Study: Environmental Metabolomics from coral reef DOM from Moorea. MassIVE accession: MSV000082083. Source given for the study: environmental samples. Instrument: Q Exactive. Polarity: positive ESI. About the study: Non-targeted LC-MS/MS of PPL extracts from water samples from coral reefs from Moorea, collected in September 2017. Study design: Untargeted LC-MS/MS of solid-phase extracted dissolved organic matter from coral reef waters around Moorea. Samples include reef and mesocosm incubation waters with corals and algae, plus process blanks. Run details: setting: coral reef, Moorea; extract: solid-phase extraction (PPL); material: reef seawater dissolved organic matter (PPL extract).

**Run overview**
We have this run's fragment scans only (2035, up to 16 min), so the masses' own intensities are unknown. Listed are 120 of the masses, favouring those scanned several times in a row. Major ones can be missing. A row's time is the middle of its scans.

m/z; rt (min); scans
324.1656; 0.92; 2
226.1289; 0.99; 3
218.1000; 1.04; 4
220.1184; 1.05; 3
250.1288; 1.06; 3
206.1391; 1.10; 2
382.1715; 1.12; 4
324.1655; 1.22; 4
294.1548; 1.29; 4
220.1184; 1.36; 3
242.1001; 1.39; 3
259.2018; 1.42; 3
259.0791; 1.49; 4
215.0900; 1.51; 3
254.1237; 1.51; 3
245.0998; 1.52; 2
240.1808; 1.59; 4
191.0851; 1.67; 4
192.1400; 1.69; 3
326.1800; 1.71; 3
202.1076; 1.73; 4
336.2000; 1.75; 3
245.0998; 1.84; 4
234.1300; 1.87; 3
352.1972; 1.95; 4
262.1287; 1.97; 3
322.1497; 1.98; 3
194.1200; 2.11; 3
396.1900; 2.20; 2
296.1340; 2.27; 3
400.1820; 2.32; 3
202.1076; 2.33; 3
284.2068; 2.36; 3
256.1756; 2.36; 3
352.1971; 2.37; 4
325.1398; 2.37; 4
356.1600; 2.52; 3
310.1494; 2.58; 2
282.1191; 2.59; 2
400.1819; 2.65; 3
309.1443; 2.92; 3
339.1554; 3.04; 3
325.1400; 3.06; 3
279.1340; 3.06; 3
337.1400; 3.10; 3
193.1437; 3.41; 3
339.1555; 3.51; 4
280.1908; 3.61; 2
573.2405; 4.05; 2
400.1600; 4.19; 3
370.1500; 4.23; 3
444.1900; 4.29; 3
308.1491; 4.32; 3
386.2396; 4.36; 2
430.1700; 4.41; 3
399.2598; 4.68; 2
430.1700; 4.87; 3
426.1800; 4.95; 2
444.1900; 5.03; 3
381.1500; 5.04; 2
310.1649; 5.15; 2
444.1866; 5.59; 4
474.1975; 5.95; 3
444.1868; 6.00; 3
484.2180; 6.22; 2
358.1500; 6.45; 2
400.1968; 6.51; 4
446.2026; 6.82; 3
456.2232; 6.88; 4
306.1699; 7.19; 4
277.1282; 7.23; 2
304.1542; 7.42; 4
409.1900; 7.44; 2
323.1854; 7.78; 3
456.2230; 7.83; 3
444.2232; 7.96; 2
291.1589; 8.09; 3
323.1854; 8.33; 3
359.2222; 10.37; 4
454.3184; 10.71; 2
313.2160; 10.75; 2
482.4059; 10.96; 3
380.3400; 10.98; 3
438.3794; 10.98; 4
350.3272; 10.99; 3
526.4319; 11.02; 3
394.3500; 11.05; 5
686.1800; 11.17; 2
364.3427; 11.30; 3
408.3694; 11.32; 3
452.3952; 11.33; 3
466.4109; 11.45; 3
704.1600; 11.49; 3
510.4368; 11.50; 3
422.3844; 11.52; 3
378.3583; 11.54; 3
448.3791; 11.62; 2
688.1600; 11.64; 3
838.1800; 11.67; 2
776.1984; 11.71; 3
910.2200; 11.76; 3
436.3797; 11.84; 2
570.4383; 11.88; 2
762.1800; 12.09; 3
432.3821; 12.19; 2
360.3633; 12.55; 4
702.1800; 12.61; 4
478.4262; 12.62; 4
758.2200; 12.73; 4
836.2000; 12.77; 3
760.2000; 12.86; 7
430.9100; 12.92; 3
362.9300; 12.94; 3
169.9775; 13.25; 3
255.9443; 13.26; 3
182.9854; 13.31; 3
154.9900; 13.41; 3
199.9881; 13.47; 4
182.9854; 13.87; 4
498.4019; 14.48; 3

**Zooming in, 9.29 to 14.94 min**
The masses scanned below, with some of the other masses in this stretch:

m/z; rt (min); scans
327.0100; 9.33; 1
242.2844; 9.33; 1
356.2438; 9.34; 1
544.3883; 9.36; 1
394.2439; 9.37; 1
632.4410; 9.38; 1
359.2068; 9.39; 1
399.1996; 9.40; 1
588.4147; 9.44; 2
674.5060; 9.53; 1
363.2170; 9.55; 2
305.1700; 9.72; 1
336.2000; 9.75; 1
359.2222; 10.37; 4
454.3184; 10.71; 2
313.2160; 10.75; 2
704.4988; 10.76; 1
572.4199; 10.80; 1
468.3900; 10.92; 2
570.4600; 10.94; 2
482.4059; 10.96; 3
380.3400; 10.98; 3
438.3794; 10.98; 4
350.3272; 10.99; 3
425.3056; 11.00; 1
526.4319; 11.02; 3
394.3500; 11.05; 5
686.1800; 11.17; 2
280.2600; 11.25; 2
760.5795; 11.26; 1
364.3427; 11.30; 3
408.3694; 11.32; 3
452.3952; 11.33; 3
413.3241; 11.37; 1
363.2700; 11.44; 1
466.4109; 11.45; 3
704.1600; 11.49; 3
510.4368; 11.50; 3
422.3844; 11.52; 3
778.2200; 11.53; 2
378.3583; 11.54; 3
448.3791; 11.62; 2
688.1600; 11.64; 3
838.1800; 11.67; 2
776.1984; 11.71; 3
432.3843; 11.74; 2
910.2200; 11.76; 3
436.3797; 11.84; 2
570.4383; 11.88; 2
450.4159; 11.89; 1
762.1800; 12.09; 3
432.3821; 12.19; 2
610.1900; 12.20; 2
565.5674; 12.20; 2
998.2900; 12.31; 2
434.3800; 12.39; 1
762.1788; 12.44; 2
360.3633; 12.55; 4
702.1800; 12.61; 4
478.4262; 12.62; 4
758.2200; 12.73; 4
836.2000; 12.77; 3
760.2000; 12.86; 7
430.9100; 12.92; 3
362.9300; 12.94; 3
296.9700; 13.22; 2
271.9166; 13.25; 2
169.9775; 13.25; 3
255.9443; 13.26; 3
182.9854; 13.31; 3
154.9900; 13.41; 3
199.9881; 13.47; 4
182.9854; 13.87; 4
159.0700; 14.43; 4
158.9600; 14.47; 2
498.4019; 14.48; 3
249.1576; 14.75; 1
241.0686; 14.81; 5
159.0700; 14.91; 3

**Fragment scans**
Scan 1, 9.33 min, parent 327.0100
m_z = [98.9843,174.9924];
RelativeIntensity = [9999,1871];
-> Tentative composition C9H19Cl3O4P+. (p = 0.88)

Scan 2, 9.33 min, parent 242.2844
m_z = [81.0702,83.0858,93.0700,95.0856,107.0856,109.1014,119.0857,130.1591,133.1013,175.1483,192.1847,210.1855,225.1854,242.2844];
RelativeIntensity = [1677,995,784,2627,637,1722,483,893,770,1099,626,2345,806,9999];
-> Tentative composition C16H36N+.

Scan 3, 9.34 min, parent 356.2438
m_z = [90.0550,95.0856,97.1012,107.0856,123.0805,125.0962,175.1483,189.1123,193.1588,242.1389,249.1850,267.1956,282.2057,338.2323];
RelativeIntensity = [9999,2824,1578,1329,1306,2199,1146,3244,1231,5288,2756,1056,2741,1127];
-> C19H34NO5+; most likely C19H33NO5 as [M+H]+. No structure assigned. (p = 0.91).
Annotated peaks:
  338.2323 = C19H32NO4+ (loss of H2O)
  282.2057 = C16H28NO3+ (loss of C3H6O2)
  267.1956 = C16H27O3+ (loss of C3H7NO2)
  249.1850 = C16H25O2+ (loss of C3H9NO3)
  242.1389 = C12H20NO4+ (loss of C7H14O)
  193.1588 = C13H21O+ (loss of C6H13NO4)
  189.1123 = C9H17O4+ (loss of C10H17NO)
  175.1483 = C13H19+ (loss of C6H15NO5)
  125.0962 = C8H13O+
  123.0805 = C8H11O+
  107.0856 = C8H11+
  97.1012 = C7H13+
  95.0856 = C7H11+
  90.0550 = C3H8NO2+

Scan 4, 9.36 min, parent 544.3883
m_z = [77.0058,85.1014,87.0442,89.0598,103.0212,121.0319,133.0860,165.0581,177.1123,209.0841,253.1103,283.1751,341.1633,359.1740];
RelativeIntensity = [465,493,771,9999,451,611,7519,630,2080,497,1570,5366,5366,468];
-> Fragments with one fitting formula: 133.0860 C6H13O3+, 89.0598 C4H9O2+, 87.0442 C4H7O2+. Possible markers: 133.0860 (polyethylene glycol unit), 89.0598 (polyethylene glycol unit). No formula scored well. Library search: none.

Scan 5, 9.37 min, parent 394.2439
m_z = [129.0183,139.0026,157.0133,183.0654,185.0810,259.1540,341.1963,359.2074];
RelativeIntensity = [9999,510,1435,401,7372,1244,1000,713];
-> C18H36NO8+; most likely C18H32O8 as [M+NH4]+. No structure assigned. (p = 1.00). Class: Carboxylic acids and derivatives.
Annotated peaks:
  359.2074 = C18H31O7+ (loss of H2O + NH3)
  341.1963 = C18H29O6+ (loss of 2 H2O + NH3)
  259.1540 = C13H23O5+ (loss of C5H13NO3)
  185.0810 = C9H13O4+
  183.0654 = C9H11O4+
  157.0133 = C6H5O5+
  129.0183 = C5H5O4+

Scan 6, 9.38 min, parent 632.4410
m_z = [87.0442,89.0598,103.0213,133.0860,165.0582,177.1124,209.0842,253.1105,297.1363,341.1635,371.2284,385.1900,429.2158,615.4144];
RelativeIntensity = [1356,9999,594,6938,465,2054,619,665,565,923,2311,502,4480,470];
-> Fragments with one fitting formula: 133.0860 C6H13O3+, 89.0598 C4H9O2+, 87.0442 C4H7O2+. Possible markers: 133.0860 (polyethylene glycol unit), 89.0598 (polyethylene glycol unit). No formula scored well. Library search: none.

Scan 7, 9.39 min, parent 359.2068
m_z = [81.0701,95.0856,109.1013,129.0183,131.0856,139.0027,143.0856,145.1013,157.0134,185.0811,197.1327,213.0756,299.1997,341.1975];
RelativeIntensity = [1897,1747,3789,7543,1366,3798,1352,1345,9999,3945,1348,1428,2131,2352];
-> Appears at about the same time as scan 5, and the two masses fit one molecule, C18H32O8, as [M+NH4]+ there and [M+H-H2O]+ here. So this ion is probably C18H31O7+.
Annotated peaks:
  213.0756 = C10H13O5+ (loss of C8H18O2)
  197.1327 = C15H17+
  185.0811 = C9H13O4+ (loss of C9H18O3)
  157.0134 = C6H5O5+
  145.1013 = C11H13+
  143.0856 = C11H11+
  131.0856 = C10H11+
  129.0183 = C5H5O4+
  109.1013 = C8H13+
  95.0856 = C7H11+
  81.0701 = C6H9+

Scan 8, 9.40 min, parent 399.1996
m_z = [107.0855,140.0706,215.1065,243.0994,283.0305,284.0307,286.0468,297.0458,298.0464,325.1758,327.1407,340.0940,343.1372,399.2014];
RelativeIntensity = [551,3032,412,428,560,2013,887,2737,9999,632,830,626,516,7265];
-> Comes out with scan 5, and the two masses fit one molecule, C18H32O8, as [M+NH4]+ there and [M+Na]+ here. So this ion is probably C18H32NaO8+.

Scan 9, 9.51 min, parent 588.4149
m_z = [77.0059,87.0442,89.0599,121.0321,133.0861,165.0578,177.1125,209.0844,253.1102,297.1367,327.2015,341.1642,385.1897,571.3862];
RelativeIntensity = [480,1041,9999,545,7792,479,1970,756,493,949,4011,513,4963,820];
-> Tentative composition C28H62NO9S+. (p = 0.64).
Annotated peaks:
  571.3862 = C28H59O9S+ (loss of NH3)
  327.2015 = C14H31O8+
  297.1367 = C12H25O6S+
  253.1102 = C10H21O5S+
  209.0844 = C8H17O4S+
  177.1125 = C8H17O4+
  165.0578 = C6H13O3S+
  133.0861 = C6H13O3+
  121.0321 = C4H9O2S+
  89.0599 = C4H9O2+
  87.0442 = C4H7O2+
  77.0059 = C2H5OS+

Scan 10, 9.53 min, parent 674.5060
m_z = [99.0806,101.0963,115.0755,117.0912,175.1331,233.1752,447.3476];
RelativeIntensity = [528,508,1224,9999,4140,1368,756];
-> Likely PPG (11), CC(O)COC(C)COC(C)COC(C)COC(C)COC(C)COC(C)COC(C)COC(C)COC(C)COC(C)CO (C33H68O12, [M+NH4]+). (p = 0.71). Class: Organooxygen compounds.
Structure candidates for C33H68O12 [M+NH4]+, most likely first:
  0.71 PPG (11), CC(O)COC(C)COC(C)COC(C)COC(C)COC(C)COC(C)COC(C)COC(C)COC(C)COC(C)CO
  0.29 something else
Annotated peaks:
  233.1752 = C12H25O4+
  175.1331 = C9H19O3+
  117.0912 = C6H13O2+
  115.0755 = C6H11O2+
  101.0963 = C6H13O+
  99.0806 = C6H11O+

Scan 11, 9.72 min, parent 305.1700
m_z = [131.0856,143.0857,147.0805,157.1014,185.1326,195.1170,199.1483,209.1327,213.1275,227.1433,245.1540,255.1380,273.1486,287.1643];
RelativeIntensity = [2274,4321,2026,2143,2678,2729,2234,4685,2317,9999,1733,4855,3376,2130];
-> Fragments with one fitting formula: 157.1014 C12H13+, 143.0857 C11H11+, 131.0856 C10H11+. No formula scored well. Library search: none.

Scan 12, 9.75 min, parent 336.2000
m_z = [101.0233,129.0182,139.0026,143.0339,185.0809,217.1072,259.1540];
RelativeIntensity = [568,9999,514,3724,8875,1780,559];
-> Fragments with one fitting formula: 129.0182 C5H5O4+, 101.0233 C4H5O3+. No formula scored well. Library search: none.

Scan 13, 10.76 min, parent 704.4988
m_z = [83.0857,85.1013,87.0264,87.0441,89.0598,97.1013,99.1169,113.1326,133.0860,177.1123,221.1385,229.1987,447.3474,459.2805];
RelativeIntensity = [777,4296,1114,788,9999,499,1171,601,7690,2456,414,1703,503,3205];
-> Fragments with one fitting formula: 133.0860 C6H13O3+, 113.1326 C8H17+, 99.1169 C7H15+, 89.0598 C4H9O2+, 87.0441 C4H7O2+, 85.1013 C6H13+, 83.0857 C6H11+. Possible markers: 133.0860 (polyethylene glycol unit), 89.0598 (polyethylene glycol unit). No formula scored well. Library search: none.

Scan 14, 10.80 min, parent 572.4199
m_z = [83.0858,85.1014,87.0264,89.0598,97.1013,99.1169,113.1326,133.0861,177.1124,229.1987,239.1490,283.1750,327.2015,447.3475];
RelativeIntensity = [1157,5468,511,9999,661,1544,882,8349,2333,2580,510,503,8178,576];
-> Fragments with one fitting formula: 133.0861 C6H13O3+, 113.1326 C8H17+, 99.1169 C7H15+, 97.1013 C7H13+, 89.0598 C4H9O2+, 85.1014 C6H13+, 83.0858 C6H11+. Possible markers: 133.0861 (polyethylene glycol unit), 89.0598 (polyethylene glycol unit). No formula scored well. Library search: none.

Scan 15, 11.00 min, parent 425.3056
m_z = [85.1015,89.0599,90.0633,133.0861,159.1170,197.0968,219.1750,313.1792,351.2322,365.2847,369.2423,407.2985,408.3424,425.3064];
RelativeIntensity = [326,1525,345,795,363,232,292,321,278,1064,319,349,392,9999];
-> Tentative composition C28H41O3+. (p = 0.86).
Annotated peaks:
  425.3064 = precursor
  369.2423 = C24H33O3+ (loss of C4H8)
  365.2847 = C26H37O+ (loss of C2H4O2)
  351.2322 = C24H31O2+ (loss of C4H10O)
  313.1792 = C20H25O3+ (loss of C8H16)
  219.1750 = C15H23O+
  197.0968 = C14H13O+
  159.1170 = C12H15+
  85.1015 = C6H13+

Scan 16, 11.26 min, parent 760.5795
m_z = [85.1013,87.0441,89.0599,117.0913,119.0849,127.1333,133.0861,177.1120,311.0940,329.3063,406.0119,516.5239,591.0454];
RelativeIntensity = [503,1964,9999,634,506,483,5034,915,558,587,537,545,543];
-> [M+NH4]+ of C38H78O13; a weak lead is CCCCCCCCCCCCCCOCCOCCOCCOCCOCCOCCOCCOCCOCCOCCOCCOCCO or something close to it. (p = 0.63).
Annotated peaks:
  329.3063 = C20H41O3+
  177.1120 = C8H17O4+
  133.0861 = C6H13O3+
  119.0849 = C9H11+
  117.0913 = C6H13O2+
  89.0599 = C4H9O2+
  87.0441 = C4H7O2+
  85.1013 = C6H13+

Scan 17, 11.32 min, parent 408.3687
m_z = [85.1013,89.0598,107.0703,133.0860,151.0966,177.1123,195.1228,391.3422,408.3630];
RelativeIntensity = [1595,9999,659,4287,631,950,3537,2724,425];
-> [M+NH4]+ of C22H46O5; a weak lead is 2-[2-[2-(2-tetradecoxyethoxy)ethoxy]ethoxy]ethanol, CCCCCCCCCCCCCCOCCOCCOCCOCCO or something close to it. (p = 0.69). Class: Organooxygen compounds.
Annotated peaks:
  391.3422 = C22H47O5+ (loss of NH3)
  195.1228 = C8H19O5+
  151.0966 = C6H15O4+
  107.0703 = C4H11O3+
  85.1013 = C6H13+

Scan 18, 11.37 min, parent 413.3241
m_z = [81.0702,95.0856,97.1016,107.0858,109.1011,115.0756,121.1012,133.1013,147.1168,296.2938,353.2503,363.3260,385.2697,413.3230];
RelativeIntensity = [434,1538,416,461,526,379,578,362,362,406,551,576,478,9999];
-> Comes out with scan 17, and the two masses fit one molecule, C22H46O5, as [M+NH4]+ there and [M+Na]+ here. [M+Na]+ of C22H46O5; a weak lead is 2-[2-[2-(2-tetradecoxyethoxy)ethoxy]ethoxy]ethanol, CCCCCCCCCCCCCCOCCOCCOCCOCCO or something close to it. (p = 0.63). Class: Organooxygen compounds. Another ion of the same compound would help confirm this.
Annotated peaks:
  413.3230 = precursor
  147.1168 = C11H15+
  133.1013 = C10H13+
  121.1012 = C9H13+
  115.0756 = C6H11O2+
  109.1011 = C8H13+
  107.0858 = C8H11+
  97.1016 = C7H13+
  95.0856 = C7H11+
  81.0702 = C6H9+

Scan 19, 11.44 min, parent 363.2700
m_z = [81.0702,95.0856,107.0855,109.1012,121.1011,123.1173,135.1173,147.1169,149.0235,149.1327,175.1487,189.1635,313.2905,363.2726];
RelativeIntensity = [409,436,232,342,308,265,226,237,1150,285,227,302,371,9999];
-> Fragments with one fitting formula: 149.1327 C11H17+, 147.1169 C11H15+, 135.1173 C10H15+, 123.1173 C9H15+, 121.1011 C9H13+, 109.1012 C8H13+, 107.0855 C8H11+, 95.0856 C7H11+, 81.0702 C6H9+. No formula scored well. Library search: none.

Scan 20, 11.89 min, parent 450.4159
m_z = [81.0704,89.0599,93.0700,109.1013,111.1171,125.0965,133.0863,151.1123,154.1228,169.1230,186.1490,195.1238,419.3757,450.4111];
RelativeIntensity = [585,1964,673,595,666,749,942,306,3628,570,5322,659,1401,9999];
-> Fragments with one fitting formula: 169.1230 C10H17O2+, 154.1228 C9H16NO+, 151.1123 C10H15O+, 133.0863 C6H13O3+, 125.0965 C8H13O+, 111.1171 C8H15+, 109.1013 C8H13+, 93.0700 C7H9+, 89.0599 C4H9O2+, 81.0704 C6H9+. Possible markers: 133.0863 (polyethylene glycol unit), 89.0599 (polyethylene glycol unit). No formula scored well. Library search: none.

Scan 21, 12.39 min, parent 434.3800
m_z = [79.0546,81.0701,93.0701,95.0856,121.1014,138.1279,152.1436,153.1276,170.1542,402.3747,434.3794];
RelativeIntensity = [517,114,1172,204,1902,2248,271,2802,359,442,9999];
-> Fragments with one fitting formula: 170.1542 C10H20NO+, 153.1276 C10H17O+, 152.1436 C10H18N+, 138.1279 C9H16N+, 121.1014 C9H13+, 95.0856 C7H11+, 93.0701 C7H9+, 79.0546 C6H7+. No formula scored well. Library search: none.

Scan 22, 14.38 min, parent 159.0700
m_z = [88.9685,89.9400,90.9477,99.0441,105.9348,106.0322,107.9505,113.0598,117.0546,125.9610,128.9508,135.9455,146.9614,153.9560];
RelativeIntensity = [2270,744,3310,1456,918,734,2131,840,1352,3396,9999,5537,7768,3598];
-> Likely inorganic or metal-containing ion. This scan alone may not settle the call. (p = 0.78)

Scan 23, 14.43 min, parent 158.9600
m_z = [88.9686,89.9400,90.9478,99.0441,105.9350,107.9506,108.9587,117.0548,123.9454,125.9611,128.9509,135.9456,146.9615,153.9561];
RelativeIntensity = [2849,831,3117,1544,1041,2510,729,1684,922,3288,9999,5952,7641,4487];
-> Likely inorganic or metal-containing ion. (p = 0.80)

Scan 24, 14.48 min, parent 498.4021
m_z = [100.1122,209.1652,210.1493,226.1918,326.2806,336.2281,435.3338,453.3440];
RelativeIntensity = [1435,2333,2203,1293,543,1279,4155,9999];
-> Tentative composition C25H56NO8+. The call may need more than this one scan. (p = 0.58).
Annotated peaks:
  453.3440 = C23H49O8+ (loss of C2H7N)
  210.1493 = C12H20NO2+

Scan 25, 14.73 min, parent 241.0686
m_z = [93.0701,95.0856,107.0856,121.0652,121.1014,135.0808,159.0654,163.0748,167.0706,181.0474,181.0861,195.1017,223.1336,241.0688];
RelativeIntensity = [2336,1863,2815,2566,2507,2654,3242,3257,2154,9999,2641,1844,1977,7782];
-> [M+Na]+ of C9H14O6; a weak lead is triacetin, CC(=O)OCC(COC(C)=O)OC(C)=O or something close to it. (p = 0.62).
Annotated peaks:
  241.0688 = precursor
  181.0474 = C7H10NaO4+ (loss of C2H4O2)
  167.0706 = C9H11O3+
  159.0654 = C7H11O4+ (loss of C2H3NaO2)
  121.0652 = C8H9O+
  95.0856 = C7H11+ (loss of C2H3NaO6)
  93.0701 = C7H9+ (loss of C2H5NaO6)

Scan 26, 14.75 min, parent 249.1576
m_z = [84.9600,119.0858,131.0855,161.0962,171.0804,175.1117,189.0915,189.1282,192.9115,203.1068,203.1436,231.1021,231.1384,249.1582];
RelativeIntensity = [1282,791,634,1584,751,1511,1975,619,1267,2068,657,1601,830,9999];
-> Composition C12H22N2NaO2+; not identified further. Another ion of the same compound would help confirm this.

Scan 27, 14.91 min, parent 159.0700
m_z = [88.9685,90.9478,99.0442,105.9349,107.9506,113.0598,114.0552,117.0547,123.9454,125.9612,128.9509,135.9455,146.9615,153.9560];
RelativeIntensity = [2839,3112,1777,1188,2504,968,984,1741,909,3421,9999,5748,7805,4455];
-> Likely inorganic or metal-containing ion. This scan alone may not settle the call. (p = 0.78)

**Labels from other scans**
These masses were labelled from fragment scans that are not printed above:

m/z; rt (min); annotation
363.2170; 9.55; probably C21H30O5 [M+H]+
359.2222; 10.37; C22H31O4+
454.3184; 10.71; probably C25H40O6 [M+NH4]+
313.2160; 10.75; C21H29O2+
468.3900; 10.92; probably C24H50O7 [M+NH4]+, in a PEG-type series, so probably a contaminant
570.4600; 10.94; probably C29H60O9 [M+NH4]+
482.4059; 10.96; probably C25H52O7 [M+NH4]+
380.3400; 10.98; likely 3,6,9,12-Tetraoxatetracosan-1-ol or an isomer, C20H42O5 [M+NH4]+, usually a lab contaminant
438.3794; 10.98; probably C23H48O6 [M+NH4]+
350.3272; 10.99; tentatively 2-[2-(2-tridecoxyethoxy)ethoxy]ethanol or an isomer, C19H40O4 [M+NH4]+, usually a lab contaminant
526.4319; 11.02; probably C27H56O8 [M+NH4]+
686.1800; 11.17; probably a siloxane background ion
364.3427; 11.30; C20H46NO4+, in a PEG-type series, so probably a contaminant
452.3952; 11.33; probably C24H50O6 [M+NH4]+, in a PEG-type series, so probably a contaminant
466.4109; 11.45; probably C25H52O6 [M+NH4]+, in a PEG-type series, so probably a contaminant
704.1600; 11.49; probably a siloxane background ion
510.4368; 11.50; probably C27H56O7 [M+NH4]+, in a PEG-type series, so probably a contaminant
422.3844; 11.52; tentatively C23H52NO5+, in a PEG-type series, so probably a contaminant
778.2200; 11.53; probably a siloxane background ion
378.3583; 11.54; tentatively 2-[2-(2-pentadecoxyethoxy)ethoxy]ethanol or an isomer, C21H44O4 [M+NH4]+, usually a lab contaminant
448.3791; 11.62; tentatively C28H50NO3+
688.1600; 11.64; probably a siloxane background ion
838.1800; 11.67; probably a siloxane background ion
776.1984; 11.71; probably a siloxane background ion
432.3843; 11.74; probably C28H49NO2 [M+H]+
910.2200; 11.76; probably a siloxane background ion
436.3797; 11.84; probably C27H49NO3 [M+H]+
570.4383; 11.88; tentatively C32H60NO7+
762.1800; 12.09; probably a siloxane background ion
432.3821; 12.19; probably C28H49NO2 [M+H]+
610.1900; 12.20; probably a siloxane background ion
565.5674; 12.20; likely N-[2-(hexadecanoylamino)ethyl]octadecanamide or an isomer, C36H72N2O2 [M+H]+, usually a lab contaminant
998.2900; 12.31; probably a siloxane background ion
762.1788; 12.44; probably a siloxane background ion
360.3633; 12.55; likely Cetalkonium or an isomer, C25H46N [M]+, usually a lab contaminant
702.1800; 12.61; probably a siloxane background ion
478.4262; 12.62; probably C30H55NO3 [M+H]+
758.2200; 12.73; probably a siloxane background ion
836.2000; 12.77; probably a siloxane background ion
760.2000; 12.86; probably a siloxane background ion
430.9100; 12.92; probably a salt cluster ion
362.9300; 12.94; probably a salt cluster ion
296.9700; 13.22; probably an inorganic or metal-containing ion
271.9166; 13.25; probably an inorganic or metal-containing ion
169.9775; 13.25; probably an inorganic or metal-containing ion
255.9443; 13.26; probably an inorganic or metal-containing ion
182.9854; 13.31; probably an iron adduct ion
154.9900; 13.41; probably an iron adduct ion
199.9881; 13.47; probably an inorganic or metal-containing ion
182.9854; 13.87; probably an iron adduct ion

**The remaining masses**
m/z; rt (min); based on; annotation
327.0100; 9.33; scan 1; tentatively C9H19Cl3O4P+
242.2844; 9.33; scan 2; tentatively C16H36N+
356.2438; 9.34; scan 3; probably C19H33NO5 [M+H]+
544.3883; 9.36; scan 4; unknown
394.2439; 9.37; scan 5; probably C18H32O8 [M+NH4]+
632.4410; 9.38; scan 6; unknown
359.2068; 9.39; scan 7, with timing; probably [M+H-H2O]+ of the molecule that gives 394.2439 (C18H32O8)
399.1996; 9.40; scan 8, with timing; probably [M+Na]+ of the molecule that gives 394.2439 (C18H32O8)
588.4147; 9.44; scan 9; tentatively C28H62NO9S+
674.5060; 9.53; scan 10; likely PPG (11), C33H68O12 [M+NH4]+, usually a lab contaminant
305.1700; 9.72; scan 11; unknown
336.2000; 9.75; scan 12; unknown
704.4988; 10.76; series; likely an ethoxylated polymer, one of a series with steps of C2H4O
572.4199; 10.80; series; likely an ethoxylated polymer, one of a series with steps of C2H4O
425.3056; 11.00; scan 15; tentatively C28H41O3+
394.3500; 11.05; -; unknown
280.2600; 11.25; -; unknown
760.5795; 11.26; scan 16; tentatively CCCCCCCCCCCCCCOCCOCCOCCOCCOCCOCCOCCOCCOCCOCCOCCOCCO or an isomer, C38H78O13 [M+NH4]+, usually a lab contaminant
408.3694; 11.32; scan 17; tentatively 2-[2-[2-(2-tetradecoxyethoxy)ethoxy]ethoxy]ethanol or an isomer, C22H46O5 [M+NH4]+, usually a lab contaminant
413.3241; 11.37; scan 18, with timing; probably [M+Na]+ of the molecule that gives 408.3694 (C22H46O5), usually a lab contaminant
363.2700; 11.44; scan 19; unknown
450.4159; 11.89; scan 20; unknown
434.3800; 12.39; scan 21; unknown
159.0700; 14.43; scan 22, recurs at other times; probably an inorganic or metal-containing ion (perhaps background, or a peak's tail)
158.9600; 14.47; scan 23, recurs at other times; probably an inorganic or metal-containing ion (perhaps background, or a peak's tail)
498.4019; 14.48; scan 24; tentatively C25H56NO8+
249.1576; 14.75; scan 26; probably C12H22N2NaO2+
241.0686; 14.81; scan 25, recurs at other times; tentatively triacetin or an isomer, C9H14O6 [M+Na]+ (perhaps background, or a peak's tail)
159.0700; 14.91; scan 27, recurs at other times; probably an inorganic or metal-containing ion (perhaps background, or a peak's tail)

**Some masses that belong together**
- At 9.37 min, 3 masses probably come from one molecule, C18H32O8: 394.2439 [M+NH4]+, 399.1996 [M+Na]+ and 359.2068 [M+H-H2O]+.
- At 11.32 min, 2 masses probably come from one molecule, tentatively 2-[2-[2-(2-tetradecoxyethoxy)ethoxy]ethoxy]ethanol or an isomer (C22H46O5), usually a lab contaminant: 408.3694 [M+NH4]+ and 413.3241 [M+Na]+.